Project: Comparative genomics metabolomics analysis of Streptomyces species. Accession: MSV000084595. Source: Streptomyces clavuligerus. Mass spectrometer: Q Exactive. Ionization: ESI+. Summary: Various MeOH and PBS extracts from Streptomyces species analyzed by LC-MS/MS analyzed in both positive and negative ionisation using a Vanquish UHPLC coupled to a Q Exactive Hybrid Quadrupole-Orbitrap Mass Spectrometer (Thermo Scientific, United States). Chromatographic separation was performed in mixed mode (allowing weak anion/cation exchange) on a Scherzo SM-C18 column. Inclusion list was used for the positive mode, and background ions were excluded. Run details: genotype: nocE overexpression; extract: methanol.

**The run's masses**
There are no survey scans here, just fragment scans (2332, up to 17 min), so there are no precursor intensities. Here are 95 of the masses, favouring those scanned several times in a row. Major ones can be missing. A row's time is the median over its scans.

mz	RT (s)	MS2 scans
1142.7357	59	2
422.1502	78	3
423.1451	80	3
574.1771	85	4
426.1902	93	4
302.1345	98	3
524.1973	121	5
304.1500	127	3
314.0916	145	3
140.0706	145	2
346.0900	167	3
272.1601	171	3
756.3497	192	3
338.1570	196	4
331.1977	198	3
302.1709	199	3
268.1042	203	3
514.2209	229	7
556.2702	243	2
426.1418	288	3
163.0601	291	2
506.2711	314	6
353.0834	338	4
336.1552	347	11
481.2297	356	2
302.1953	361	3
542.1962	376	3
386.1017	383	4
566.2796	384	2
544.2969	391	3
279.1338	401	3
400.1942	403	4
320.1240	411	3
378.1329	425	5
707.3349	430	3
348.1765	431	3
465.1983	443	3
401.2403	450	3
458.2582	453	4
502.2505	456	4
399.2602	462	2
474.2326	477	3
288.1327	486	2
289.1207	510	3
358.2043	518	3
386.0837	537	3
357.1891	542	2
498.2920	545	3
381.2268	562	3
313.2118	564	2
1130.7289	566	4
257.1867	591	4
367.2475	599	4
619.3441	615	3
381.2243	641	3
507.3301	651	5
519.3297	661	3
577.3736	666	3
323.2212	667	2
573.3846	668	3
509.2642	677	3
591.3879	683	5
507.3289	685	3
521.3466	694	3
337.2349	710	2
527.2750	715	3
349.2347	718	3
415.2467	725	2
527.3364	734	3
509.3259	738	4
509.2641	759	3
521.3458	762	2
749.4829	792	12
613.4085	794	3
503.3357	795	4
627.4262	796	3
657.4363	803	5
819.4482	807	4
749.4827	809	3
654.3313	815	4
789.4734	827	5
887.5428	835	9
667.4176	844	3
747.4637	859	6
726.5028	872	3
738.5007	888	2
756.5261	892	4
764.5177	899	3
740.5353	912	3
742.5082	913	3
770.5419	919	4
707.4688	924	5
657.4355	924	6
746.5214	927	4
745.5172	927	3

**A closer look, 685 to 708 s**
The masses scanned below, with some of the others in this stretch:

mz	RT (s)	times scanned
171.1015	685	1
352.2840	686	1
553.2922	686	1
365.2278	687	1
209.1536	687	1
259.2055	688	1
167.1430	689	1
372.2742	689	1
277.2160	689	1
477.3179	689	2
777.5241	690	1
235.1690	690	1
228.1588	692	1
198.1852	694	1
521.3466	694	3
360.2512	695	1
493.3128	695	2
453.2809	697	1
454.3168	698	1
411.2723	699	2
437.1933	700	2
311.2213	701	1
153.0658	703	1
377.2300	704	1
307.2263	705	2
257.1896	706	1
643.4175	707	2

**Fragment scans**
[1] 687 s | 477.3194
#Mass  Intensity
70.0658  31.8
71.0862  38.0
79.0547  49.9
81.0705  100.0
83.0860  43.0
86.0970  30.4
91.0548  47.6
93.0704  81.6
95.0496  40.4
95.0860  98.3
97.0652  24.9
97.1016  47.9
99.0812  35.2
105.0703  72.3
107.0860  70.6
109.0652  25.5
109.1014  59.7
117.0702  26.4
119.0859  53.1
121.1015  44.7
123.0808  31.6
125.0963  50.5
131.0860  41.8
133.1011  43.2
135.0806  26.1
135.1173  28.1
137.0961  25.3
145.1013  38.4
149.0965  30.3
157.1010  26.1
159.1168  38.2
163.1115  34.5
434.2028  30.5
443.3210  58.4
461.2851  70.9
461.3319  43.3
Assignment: By mass alone: 163.1115 C11H15O+, 159.1168 C12H15+, 157.1010 C12H13+, 149.0965 C10H13O+, 145.1013 C11H13+, 137.0961 C9H13O+, 135.1173 C10H15+, 135.0806 C9H11O+, 133.1011 C10H13+, 131.0860 C10H11+, 125.0963 C8H13O+, 123.0808 C8H11O+, 121.1015 C9H13+, 119.0859 C9H11+, 117.0702 C9H9+, 109.1014 C8H13+, 109.0652 C7H9O+, 107.0860 C8H11+, 105.0703 C8H9+, 97.1016 C7H13+, 97.0652 C6H9O+, 95.0860 C7H11+, 95.0496 C6H7O+, 93.0704 C7H9+, 91.0548 C7H7+, 86.0970 C5H12N+, 83.0860 C6H11+, 81.0705 C6H9+, 79.0547 C6H7+. Possible markers: 91.0548 (benzyl or tropylium), 86.0970 (leucine or isoleucine immonium). No formula scored well. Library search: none.

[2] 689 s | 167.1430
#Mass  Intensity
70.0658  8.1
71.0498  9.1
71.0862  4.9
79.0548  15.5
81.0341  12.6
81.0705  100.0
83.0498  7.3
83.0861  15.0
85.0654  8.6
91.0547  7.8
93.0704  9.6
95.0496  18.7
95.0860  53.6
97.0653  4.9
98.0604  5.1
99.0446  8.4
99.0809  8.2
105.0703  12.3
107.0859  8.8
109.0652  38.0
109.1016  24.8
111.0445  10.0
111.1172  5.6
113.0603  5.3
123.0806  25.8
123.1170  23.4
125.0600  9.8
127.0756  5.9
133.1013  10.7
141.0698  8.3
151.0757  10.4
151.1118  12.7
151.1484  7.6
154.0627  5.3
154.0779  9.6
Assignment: C11H19O+; most likely C11H18O as [M+H]+. No structure assigned.
Peak assignments: 71.0498 = C4H7O+ loss of C7H12; 71.0862 = C5H11+ loss of C6H8O; 79.0548 = C6H7+ loss of C5H12O; 81.0341 = C5H5O+ loss of C6H14; 81.0705 = C6H9+ loss of C5H10O; 83.0498 = C5H7O+ loss of C6H12; 83.0861 = C6H11+ loss of C5H8O; 85.0654 = C5H9O+ loss of C6H10; 91.0547 = C7H7+; 93.0704 = C7H9+ loss of C4H10O; 95.0496 = C6H7O+ loss of C5H12; 95.0860 = C7H11+ loss of C4H8O; 97.0653 = C6H9O+ loss of C5H10; 99.0809 = C6H11O+ loss of C5H8; 105.0703 = C8H9+; 107.0859 = C8H11+ loss of C3H8O; 109.0652 = C7H9O+ loss of C4H10; 109.1016 = C8H13+ loss of C3H6O; 111.1172 = C8H15+ loss of C3H4O; 123.0806 = C8H11O+ loss of C3H8; 123.1170 = C9H15+ loss of C2H4O; 133.1013 = C10H13+; 151.1118 = C10H15O+ loss of CH4

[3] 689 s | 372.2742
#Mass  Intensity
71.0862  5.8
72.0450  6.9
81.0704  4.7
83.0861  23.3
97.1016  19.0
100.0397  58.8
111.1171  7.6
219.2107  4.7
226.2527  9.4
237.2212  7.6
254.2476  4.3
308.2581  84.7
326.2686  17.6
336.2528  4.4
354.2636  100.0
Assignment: C20H38NO5+; most likely C20H37NO5 as [M+H]+. No structure assigned.
Structure candidates for C20H37NO5 [M+H]+, most likely first: CCCCCCCCCCCCCCC(NC(=O)CCC(=O)O)C(=O)O (in silico) (0.18); none of these (0.82)
Peak assignments: 71.0862 = C5H11+; 72.0450 = C3H6NO+; 81.0704 = C6H9+; 83.0861 = C6H11+; 97.1016 = C7H13+; 100.0397 = C4H6NO2+; 111.1171 = C8H15+; 219.2107 = C16H27+; 226.2527 = C15H32N+; 237.2212 = C16H29O+; 254.2476 = C16H32NO+; 308.2581 = C19H34NO2+ loss of CH2O2 + H2O; 326.2686 = C19H36NO3+ loss of CH2O2; 336.2528 = C20H34NO3+ loss of 2 H2O; 354.2636 = C20H36NO4+ loss of H2O

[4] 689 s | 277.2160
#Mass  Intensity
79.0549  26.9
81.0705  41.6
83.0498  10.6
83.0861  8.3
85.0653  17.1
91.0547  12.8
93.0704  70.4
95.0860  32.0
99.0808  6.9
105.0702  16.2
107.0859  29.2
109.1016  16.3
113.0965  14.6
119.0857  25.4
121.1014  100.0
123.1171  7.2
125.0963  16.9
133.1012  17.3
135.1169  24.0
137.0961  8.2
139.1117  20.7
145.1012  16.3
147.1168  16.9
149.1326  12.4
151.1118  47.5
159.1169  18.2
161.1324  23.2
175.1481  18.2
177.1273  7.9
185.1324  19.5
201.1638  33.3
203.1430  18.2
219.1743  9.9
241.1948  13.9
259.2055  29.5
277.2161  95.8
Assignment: The ion is C18H29O2+.
Peak assignments: 79.0549 = C6H7+; 81.0705 = C6H9+; 83.0498 = C5H7O+; 83.0861 = C6H11+; 85.0653 = C5H9O+; 91.0547 = C7H7+; 93.0704 = C7H9+; 95.0860 = C7H11+; 99.0808 = C6H11O+; 105.0702 = C8H9+; 107.0859 = C8H11+; 109.1016 = C8H13+; 113.0965 = C7H13O+; 119.0857 = C9H11+; 121.1014 = C9H13+; 123.1171 = C9H15+; 125.0963 = C8H13O+; 133.1012 = C10H13+; 135.1169 = C10H15+; 137.0961 = C9H13O+; 139.1117 = C9H15O+; 145.1012 = C11H13+; 147.1168 = C11H15+; 149.1326 = C11H17+; 151.1118 = C10H15O+; 159.1169 = C12H15+; 161.1324 = C12H17+; 175.1481 = C13H19+; 177.1273 = C12H17O+; 201.1638 = C15H21+ loss of C3H8O2; 203.1430 = C14H19O+ loss of C4H10O; 219.1743 = C15H23O+ loss of C3H6O; 241.1948 = C18H25+ loss of 2 H2O; 259.2055 = C18H27O+ loss of H2O; 277.2161 = C18H29O2+ (precursor)

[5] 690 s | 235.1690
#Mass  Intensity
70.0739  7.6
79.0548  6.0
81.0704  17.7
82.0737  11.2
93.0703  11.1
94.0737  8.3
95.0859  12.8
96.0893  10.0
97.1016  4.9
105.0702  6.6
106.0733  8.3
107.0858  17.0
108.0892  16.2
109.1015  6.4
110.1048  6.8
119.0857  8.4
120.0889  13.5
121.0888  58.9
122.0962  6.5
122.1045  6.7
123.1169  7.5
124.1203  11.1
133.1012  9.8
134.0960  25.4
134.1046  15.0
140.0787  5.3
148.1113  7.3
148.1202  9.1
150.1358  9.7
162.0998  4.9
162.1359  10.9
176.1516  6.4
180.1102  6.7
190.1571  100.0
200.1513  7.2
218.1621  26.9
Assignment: C15H23O2+; most likely C15H22O2 as [M+H]+. No structure assigned. Some main peaks are unassigned, so the spectrum may be mixed.

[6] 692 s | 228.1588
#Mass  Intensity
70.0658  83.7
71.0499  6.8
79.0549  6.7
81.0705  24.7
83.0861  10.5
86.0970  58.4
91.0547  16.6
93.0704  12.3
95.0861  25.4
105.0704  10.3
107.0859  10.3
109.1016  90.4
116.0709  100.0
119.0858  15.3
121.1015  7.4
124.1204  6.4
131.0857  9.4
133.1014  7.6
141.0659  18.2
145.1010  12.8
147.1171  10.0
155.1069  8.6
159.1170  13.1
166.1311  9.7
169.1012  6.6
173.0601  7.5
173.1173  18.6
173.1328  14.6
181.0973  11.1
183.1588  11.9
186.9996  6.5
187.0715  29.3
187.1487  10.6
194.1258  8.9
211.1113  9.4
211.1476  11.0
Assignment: Tentative composition C12H22NO3+.
Peak assignments: 70.0658 = C4H8N+; 71.0499 = C4H7O+; 79.0549 = C6H7+; 81.0705 = C6H9+; 83.0861 = C6H11+; 86.0970 = C5H12N+; 91.0547 = C7H7+; 93.0704 = C7H9+; 95.0861 = C7H11+; 105.0704 = C8H9+; 107.0859 = C8H11+; 109.1016 = C8H13+; 116.0709 = C5H10NO2+; 119.0858 = C9H11+; 121.1015 = C9H13+; 131.0857 = C10H11+; 133.1014 = C10H13+; 145.1010 = C11H13+; 147.1171 = C11H15+; 155.1069 = C9H15O2+ loss of C3H7NO; 173.1173 = C9H17O3+ loss of C3H5N

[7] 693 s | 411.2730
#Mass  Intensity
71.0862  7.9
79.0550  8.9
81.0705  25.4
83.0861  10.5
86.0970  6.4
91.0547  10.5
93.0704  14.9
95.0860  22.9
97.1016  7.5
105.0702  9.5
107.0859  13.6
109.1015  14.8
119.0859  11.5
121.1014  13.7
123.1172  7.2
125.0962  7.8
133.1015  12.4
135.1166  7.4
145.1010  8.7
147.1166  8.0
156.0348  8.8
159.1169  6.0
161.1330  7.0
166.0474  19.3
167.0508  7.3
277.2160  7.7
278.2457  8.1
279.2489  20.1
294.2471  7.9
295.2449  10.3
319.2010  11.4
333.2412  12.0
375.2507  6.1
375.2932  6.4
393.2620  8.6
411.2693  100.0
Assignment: Losses from the precursor: H2O to 393.2620. By mass alone: 161.1330 C12H17+, 159.1169 C12H15+, 147.1166 C11H15+, 145.1010 C11H13+, 135.1166 C10H15+, 133.1015 C10H13+, 125.0962 C8H13O+, 123.1172 C9H15+, 121.1014 C9H13+, 119.0859 C9H11+, 109.1015 C8H13+, 107.0859 C8H11+, 105.0702 C8H9+, 97.1016 C7H13+, 95.0860 C7H11+, 93.0704 C7H9+, 91.0547 C7H7+, 86.0970 C5H12N+, 83.0861 C6H11+. Possible markers: 91.0547 (benzyl or tropylium), 86.0970 (leucine or isoleucine immonium). No formula scored well. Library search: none.

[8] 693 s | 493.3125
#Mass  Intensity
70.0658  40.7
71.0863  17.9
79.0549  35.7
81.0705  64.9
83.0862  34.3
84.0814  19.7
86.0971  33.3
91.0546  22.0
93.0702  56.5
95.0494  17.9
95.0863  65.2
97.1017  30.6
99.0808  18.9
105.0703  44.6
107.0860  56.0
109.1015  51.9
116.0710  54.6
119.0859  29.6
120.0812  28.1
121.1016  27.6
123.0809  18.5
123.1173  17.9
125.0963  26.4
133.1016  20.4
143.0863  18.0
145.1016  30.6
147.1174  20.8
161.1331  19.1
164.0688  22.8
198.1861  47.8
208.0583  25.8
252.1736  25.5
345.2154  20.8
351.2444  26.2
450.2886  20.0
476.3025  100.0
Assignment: By mass alone: 161.1331 C12H17+, 147.1174 C11H15+, 145.1016 C11H13+, 133.1016 C10H13+, 125.0963 C8H13O+, 123.1173 C9H15+, 123.0809 C8H11O+, 121.1016 C9H13+, 120.0812 C8H10N+, 119.0859 C9H11+, 116.0710 C5H10NO2+, 109.1015 C8H13+, 107.0860 C8H11+, 105.0703 C8H9+, 99.0808 C6H11O+, 97.1017 C7H13+, 95.0494 C6H7O+, 93.0702 C7H9+, 91.0546 C7H7+, 81.0705 C6H9+. Possible markers: 120.0812 (phenylalanine immonium), 91.0546 (benzyl or tropylium). No formula scored well. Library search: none.

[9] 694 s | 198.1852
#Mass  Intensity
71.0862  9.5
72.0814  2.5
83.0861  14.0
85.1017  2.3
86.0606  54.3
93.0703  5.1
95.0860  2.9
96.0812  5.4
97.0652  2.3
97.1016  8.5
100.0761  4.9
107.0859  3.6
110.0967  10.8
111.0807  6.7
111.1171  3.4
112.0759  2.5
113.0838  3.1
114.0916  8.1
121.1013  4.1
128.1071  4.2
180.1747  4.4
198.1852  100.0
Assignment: The ion is C12H24NO+.
Peak assignments: 71.0862 = C5H11+; 72.0814 = C4H10N+; 83.0861 = C6H11+; 85.1017 = C6H13+; 86.0606 = C4H8NO+; 93.0703 = C7H9+; 95.0860 = C7H11+; 96.0812 = C6H10N+; 97.0652 = C6H9O+; 97.1016 = C7H13+; 100.0761 = C5H10NO+ loss of C7H14; 107.0859 = C8H11+; 110.0967 = C7H12N+ loss of C5H12O; 111.0807 = C7H11O+ loss of C5H13N; 111.1171 = C8H15+ loss of C4H9NO; 112.0759 = C6H10NO+ loss of C6H14; 114.0916 = C6H12NO+ loss of C6H12; 121.1013 = C9H13+; 128.1071 = C7H14NO+ loss of C5H10; 180.1747 = C12H22N+ loss of H2O; 198.1852 = C12H24NO+ (precursor)

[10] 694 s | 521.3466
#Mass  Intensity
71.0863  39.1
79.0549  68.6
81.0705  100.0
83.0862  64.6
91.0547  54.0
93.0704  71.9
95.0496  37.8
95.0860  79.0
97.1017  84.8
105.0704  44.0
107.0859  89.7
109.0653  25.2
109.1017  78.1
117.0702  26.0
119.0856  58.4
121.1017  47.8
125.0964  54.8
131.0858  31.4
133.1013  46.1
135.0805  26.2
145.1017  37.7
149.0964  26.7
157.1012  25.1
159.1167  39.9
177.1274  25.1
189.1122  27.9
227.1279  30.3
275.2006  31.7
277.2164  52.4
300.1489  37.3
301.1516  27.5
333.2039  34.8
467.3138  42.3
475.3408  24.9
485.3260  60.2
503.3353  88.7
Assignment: Tentative composition C30H49O7+.
Peak assignments: 71.0863 = C5H11+; 79.0549 = C6H7+; 81.0705 = C6H9+; 83.0862 = C6H11+; 91.0547 = C7H7+; 93.0704 = C7H9+; 95.0496 = C6H7O+; 95.0860 = C7H11+; 97.1017 = C7H13+; 105.0704 = C8H9+; 107.0859 = C8H11+; 109.0653 = C7H9O+; 109.1017 = C8H13+; 117.0702 = C9H9+; 119.0856 = C9H11+; 121.1017 = C9H13+; 125.0964 = C8H13O+; 131.0858 = C10H11+; 133.1013 = C10H13+; 135.0805 = C9H11O+; 145.1017 = C11H13+; 149.0964 = C10H13O+; 157.1012 = C12H13+; 159.1167 = C12H15+; 177.1274 = C12H17O+; 189.1122 = C9H17O4+; 227.1279 = C12H19O4+; 275.2006 = C18H27O2+; 277.2164 = C18H29O2+; 485.3260 = C30H45O5+ loss of 2 H2O

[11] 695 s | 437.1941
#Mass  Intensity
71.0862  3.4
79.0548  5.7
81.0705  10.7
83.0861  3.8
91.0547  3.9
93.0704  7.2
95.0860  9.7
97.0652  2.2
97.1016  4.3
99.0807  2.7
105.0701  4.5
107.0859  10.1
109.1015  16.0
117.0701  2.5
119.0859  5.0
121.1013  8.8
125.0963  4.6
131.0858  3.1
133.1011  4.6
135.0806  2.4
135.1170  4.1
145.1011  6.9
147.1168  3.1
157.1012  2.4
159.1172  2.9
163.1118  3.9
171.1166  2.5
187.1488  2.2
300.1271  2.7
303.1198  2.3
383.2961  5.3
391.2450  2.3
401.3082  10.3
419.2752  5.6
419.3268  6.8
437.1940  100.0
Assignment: Tentative composition C24H30NaO6+. This scan alone may not settle the call.
Structure candidates for C24H30O6 [M+Na]+, most likely first: Eplerenone, COC(=O)C1CC2=CC(=O)CCC2(C)C23OC2CC2(C)C(CCC24CCC(=O)O4)C13 (0.18); CCc1ccc(C2C(O)(C(O)CO)C3(O)C(c4ccc(CC)cc4)C(O)C23O)cc1 (0.03); none of these (0.79)
Peak assignments: 71.0862 = C5H11+; 79.0548 = C6H7+; 81.0705 = C6H9+; 83.0861 = C6H11+; 91.0547 = C7H7+; 93.0704 = C7H9+; 95.0860 = C7H11+; 97.0652 = C6H9O+; 97.1016 = C7H13+; 99.0807 = C6H11O+; 105.0701 = C8H9+; 107.0859 = C8H11+; 109.1015 = C8H13+; 117.0701 = C9H9+; 119.0859 = C9H11+; 121.1013 = C9H13+; 125.0963 = C8H13O+; 131.0858 = C10H11+; 133.1011 = C10H13+; 135.0806 = C9H11O+; 135.1170 = C10H15+; 145.1011 = C11H13+; 147.1168 = C11H15+; 157.1012 = C12H13+; 159.1172 = C12H15+; 163.1118 = C11H15O+; 171.1166 = C13H15+; 187.1488 = C14H19+; 303.1198 = C15H20NaO5+; 437.1940 = C24H30NaO6+ (precursor)

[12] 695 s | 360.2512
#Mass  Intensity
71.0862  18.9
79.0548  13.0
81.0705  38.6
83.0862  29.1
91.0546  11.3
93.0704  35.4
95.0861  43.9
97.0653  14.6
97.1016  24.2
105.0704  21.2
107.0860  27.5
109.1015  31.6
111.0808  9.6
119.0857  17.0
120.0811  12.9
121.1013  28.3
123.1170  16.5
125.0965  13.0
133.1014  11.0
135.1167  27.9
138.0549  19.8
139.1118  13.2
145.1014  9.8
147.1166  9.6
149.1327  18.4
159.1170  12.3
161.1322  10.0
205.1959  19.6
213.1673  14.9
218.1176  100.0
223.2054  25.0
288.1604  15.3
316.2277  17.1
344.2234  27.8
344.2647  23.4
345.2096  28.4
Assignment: Tentative composition C20H35NNaO3+. Another ion of the same compound would help confirm this.
Peak assignments: 71.0862 = C5H11+; 79.0548 = C6H7+; 81.0705 = C6H9+; 83.0862 = C6H11+; 91.0546 = C7H7+; 93.0704 = C7H9+; 95.0861 = C7H11+; 97.0653 = C6H9O+; 97.1016 = C7H13+; 105.0704 = C8H9+; 107.0860 = C8H11+; 109.1015 = C8H13+; 111.0808 = C7H11O+; 119.0857 = C9H11+; 120.0811 = C8H10N+; 121.1013 = C9H13+; 123.1170 = C9H15+; 125.0965 = C8H13O+; 133.1014 = C10H13+; 135.1167 = C10H15+; 138.0549 = C7H8NO2+; 139.1118 = C9H15O+; 145.1014 = C11H13+; 147.1166 = C11H15+; 149.1327 = C11H17+; 159.1170 = C12H15+; 161.1322 = C12H17+; 205.1959 = C15H25+; 223.2054 = C15H27O+

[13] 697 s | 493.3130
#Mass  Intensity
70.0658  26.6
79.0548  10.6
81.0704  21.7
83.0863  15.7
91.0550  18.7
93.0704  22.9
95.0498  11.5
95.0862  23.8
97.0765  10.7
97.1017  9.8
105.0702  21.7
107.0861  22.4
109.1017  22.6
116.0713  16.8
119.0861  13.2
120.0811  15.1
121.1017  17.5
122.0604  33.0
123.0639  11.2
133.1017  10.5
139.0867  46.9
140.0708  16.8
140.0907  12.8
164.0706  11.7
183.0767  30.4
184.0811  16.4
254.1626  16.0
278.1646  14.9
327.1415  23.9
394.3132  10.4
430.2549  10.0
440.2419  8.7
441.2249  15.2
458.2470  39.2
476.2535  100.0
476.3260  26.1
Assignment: By mass alone: 140.0708 C7H10NO2+, 139.0867 C7H11N2O+, 133.1017 C10H13+, 122.0604 C7H8NO+, 121.1017 C9H13+, 120.0811 C8H10N+, 119.0861 C9H11+, 109.1017 C8H13+, 107.0861 C8H11+, 105.0702 C8H9+, 97.1017 C7H13+, 97.0765 C5H9N2+, 95.0862 C7H11+, 95.0498 C6H7O+, 93.0704 C7H9+, 81.0704 C6H9+, 79.0548 C6H7+. Possible markers: 120.0811 (phenylalanine immonium). No formula scored well. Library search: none.

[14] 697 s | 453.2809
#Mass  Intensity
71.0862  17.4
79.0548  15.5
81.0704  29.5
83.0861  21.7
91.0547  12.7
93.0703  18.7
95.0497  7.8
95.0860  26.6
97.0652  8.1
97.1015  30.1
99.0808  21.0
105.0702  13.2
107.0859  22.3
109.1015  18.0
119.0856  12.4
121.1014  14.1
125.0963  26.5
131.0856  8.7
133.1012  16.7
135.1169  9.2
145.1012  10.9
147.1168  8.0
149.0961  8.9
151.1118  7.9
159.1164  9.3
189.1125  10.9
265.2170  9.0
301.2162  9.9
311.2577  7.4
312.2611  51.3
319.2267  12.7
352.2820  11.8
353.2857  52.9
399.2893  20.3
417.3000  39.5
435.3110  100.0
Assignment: By mass alone: 151.1118 C10H15O+, 149.0961 C10H13O+, 147.1168 C11H15+, 145.1012 C11H13+, 135.1169 C10H15+, 133.1012 C10H13+, 131.0856 C10H11+, 125.0963 C8H13O+, 121.1014 C9H13+, 119.0856 C9H11+, 109.1015 C8H13+, 107.0859 C8H11+, 105.0702 C8H9+, 99.0808 C6H11O+, 97.1015 C7H13+, 97.0652 C6H9O+, 95.0860 C7H11+, 95.0497 C6H7O+, 93.0703 C7H9+, 91.0547 C7H7+, 83.0861 C6H11+, 81.0704 C6H9+, 79.0548 C6H7+. No formula scored well. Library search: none.

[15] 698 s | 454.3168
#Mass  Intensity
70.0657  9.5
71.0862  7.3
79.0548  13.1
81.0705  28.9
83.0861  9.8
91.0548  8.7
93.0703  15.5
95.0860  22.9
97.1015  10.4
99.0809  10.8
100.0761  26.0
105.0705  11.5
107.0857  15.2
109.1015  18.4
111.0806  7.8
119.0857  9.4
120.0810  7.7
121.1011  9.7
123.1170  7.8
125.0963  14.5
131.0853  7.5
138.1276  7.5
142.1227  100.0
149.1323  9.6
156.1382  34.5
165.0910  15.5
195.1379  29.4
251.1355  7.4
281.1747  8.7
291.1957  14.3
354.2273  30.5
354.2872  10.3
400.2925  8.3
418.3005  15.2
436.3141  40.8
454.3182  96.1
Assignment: By mass alone: 156.1382 C9H18NO+, 149.1323 C11H17+, 142.1227 C8H16NO+, 138.1276 C9H16N+, 131.0853 C10H11+, 125.0963 C8H13O+, 123.1170 C9H15+, 121.1011 C9H13+, 120.0810 C8H10N+, 119.0857 C9H11+, 111.0806 C7H11O+, 109.1015 C8H13+, 107.0857 C8H11+, 105.0705 C8H9+, 100.0761 C5H10NO+, 99.0809 C6H11O+, 97.1015 C7H13+, 95.0860 C7H11+, 93.0703 C7H9+, 91.0548 C7H7+, 83.0861 C6H11+, 79.0548 C6H7+. No formula scored well. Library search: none.

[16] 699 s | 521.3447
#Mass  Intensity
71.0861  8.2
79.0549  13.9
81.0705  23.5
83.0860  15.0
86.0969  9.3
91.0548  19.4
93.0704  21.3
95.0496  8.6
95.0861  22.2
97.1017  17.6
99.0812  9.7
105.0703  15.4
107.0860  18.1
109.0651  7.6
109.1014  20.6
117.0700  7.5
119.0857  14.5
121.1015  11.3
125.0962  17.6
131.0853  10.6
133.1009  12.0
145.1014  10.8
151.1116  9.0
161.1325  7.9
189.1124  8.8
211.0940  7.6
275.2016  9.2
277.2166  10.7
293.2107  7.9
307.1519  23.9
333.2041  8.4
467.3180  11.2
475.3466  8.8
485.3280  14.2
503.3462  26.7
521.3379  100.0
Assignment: By mass alone: 161.1325 C12H17+, 151.1116 C10H15O+, 145.1014 C11H13+, 133.1009 C10H13+, 131.0853 C10H11+, 125.0962 C8H13O+, 121.1015 C9H13+, 119.0857 C9H11+, 117.0700 C9H9+, 109.1014 C8H13+, 109.0651 C7H9O+, 107.0860 C8H11+, 105.0703 C8H9+, 97.1017 C7H13+, 95.0861 C7H11+, 95.0496 C6H7O+, 93.0704 C7H9+, 91.0548 C7H7+, 86.0969 C5H12N+, 83.0860 C6H11+, 81.0705 C6H9+, 71.0861 C5H11+. Possible markers: 91.0548 (benzyl or tropylium), 86.0969 (leucine or isoleucine immonium). No formula scored well. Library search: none.

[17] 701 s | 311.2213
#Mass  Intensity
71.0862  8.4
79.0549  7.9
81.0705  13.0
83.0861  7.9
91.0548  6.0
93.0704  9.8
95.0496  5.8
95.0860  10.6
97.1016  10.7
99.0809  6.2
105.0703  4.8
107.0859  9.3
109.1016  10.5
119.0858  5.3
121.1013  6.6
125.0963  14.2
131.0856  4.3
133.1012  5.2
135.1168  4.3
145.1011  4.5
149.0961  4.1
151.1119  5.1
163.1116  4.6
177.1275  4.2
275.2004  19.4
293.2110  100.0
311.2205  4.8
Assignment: The ion is C18H31O4+.
Peak assignments: 71.0862 = C5H11+; 79.0549 = C6H7+; 81.0705 = C6H9+; 83.0861 = C6H11+; 91.0548 = C7H7+; 93.0704 = C7H9+; 95.0496 = C6H7O+; 95.0860 = C7H11+; 97.1016 = C7H13+; 99.0809 = C6H11O+; 105.0703 = C8H9+; 107.0859 = C8H11+; 109.1016 = C8H13+; 119.0858 = C9H11+; 121.1013 = C9H13+; 125.0963 = C8H13O+; 131.0856 = C10H11+; 133.1012 = C10H13+; 135.1168 = C10H15+; 145.1011 = C11H13+; 149.0961 = C10H13O+; 151.1119 = C10H15O+; 163.1116 = C11H15O+; 177.1275 = C12H17O+; 275.2004 = C18H27O2+ loss of 2 H2O; 293.2110 = C18H29O3+ loss of H2O; 311.2205 = C18H31O4+ (precursor)

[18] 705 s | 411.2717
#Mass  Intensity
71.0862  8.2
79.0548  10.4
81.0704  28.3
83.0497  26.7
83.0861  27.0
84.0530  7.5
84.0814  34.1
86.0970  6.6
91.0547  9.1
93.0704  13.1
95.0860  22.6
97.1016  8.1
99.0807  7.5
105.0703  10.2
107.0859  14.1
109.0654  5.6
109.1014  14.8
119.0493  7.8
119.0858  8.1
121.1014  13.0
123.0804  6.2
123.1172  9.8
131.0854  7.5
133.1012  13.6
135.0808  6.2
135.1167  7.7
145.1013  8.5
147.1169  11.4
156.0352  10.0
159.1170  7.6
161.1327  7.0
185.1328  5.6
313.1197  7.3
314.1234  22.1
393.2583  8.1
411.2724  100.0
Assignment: By mass alone: 161.1327 C12H17+, 159.1170 C12H15+, 147.1169 C11H15+, 145.1013 C11H13+, 135.1167 C10H15+, 135.0808 C9H11O+, 133.1012 C10H13+, 131.0854 C10H11+, 123.1172 C9H15+, 123.0804 C8H11O+, 121.1014 C9H13+, 119.0858 C9H11+, 109.1014 C8H13+, 109.0654 C7H9O+, 107.0859 C8H11+, 105.0703 C8H9+, 99.0807 C6H11O+, 97.1016 C7H13+, 95.0860 C7H11+, 93.0704 C7H9+, 91.0547 C7H7+, 86.0970 C5H12N+, 84.0814 C5H10N+, 83.0861 C6H11+, 83.0497 C5H7O+, 81.0704 C6H9+, 79.0548 C6H7+. Possible markers: 91.0547 (benzyl or tropylium), 86.0970 (leucine or isoleucine immonium), 84.0814 (lysine or pipecolate immonium). No formula scored well. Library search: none.

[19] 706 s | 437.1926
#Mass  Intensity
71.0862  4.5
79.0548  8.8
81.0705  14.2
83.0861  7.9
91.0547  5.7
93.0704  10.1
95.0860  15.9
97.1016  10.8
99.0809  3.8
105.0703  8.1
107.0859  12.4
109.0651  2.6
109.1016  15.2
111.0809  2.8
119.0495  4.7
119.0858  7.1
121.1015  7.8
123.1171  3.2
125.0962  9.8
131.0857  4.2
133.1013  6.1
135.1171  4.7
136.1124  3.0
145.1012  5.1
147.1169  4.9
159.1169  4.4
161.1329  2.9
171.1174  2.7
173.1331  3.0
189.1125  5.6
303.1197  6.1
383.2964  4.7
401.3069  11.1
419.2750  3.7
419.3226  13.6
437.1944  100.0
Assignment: Tentative composition C24H30NaO6+. This scan alone may not settle the call.
Structure candidates for C24H30O6 [M+Na]+, most likely first: Eplerenone, COC(=O)C1CC2=CC(=O)CCC2(C)C23OC2CC2(C)C(CCC24CCC(=O)O4)C13 (0.16); none of these (0.84)
Peak assignments: 71.0862 = C5H11+; 79.0548 = C6H7+; 81.0705 = C6H9+; 83.0861 = C6H11+; 91.0547 = C7H7+; 93.0704 = C7H9+; 95.0860 = C7H11+; 97.1016 = C7H13+; 99.0809 = C6H11O+; 105.0703 = C8H9+; 107.0859 = C8H11+; 109.0651 = C7H9O+; 109.1016 = C8H13+; 111.0809 = C7H11O+; 119.0495 = C8H7O+; 119.0858 = C9H11+; 121.1015 = C9H13+; 123.1171 = C9H15+; 125.0962 = C8H13O+; 131.0857 = C10H11+; 133.1013 = C10H13+; 135.1171 = C10H15+; 145.1012 = C11H13+; 147.1169 = C11H15+; 159.1169 = C12H15+; 161.1329 = C12H17+; 171.1174 = C13H15+; 173.1331 = C13H17+; 189.1125 = C9H17O4+; 303.1197 = C15H20NaO5+; 437.1944 = C24H30NaO6+ (precursor)

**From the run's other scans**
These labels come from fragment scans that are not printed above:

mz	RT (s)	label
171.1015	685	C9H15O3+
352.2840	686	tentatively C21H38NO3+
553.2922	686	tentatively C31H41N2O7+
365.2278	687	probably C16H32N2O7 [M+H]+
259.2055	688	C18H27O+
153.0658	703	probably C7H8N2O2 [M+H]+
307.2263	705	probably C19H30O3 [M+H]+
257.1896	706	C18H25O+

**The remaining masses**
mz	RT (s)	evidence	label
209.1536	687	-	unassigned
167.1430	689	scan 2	probably C11H18O [M+H]+
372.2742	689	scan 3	probably C20H37NO5 [M+H]+
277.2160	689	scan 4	C18H29O2+
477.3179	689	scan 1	unassigned
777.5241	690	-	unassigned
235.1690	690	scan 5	probably C15H22O2 [M+H]+ (the spectrum may be mixed)
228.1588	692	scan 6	tentatively C12H22NO3+
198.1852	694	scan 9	C12H24NO+
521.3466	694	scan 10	tentatively C30H49O7+
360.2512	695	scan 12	tentatively C20H35NNaO3+
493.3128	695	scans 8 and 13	unassigned
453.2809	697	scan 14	unassigned
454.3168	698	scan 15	unassigned
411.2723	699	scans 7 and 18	unassigned
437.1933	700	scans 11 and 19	tentatively C24H30NaO6+
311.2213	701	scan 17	C18H31O4+
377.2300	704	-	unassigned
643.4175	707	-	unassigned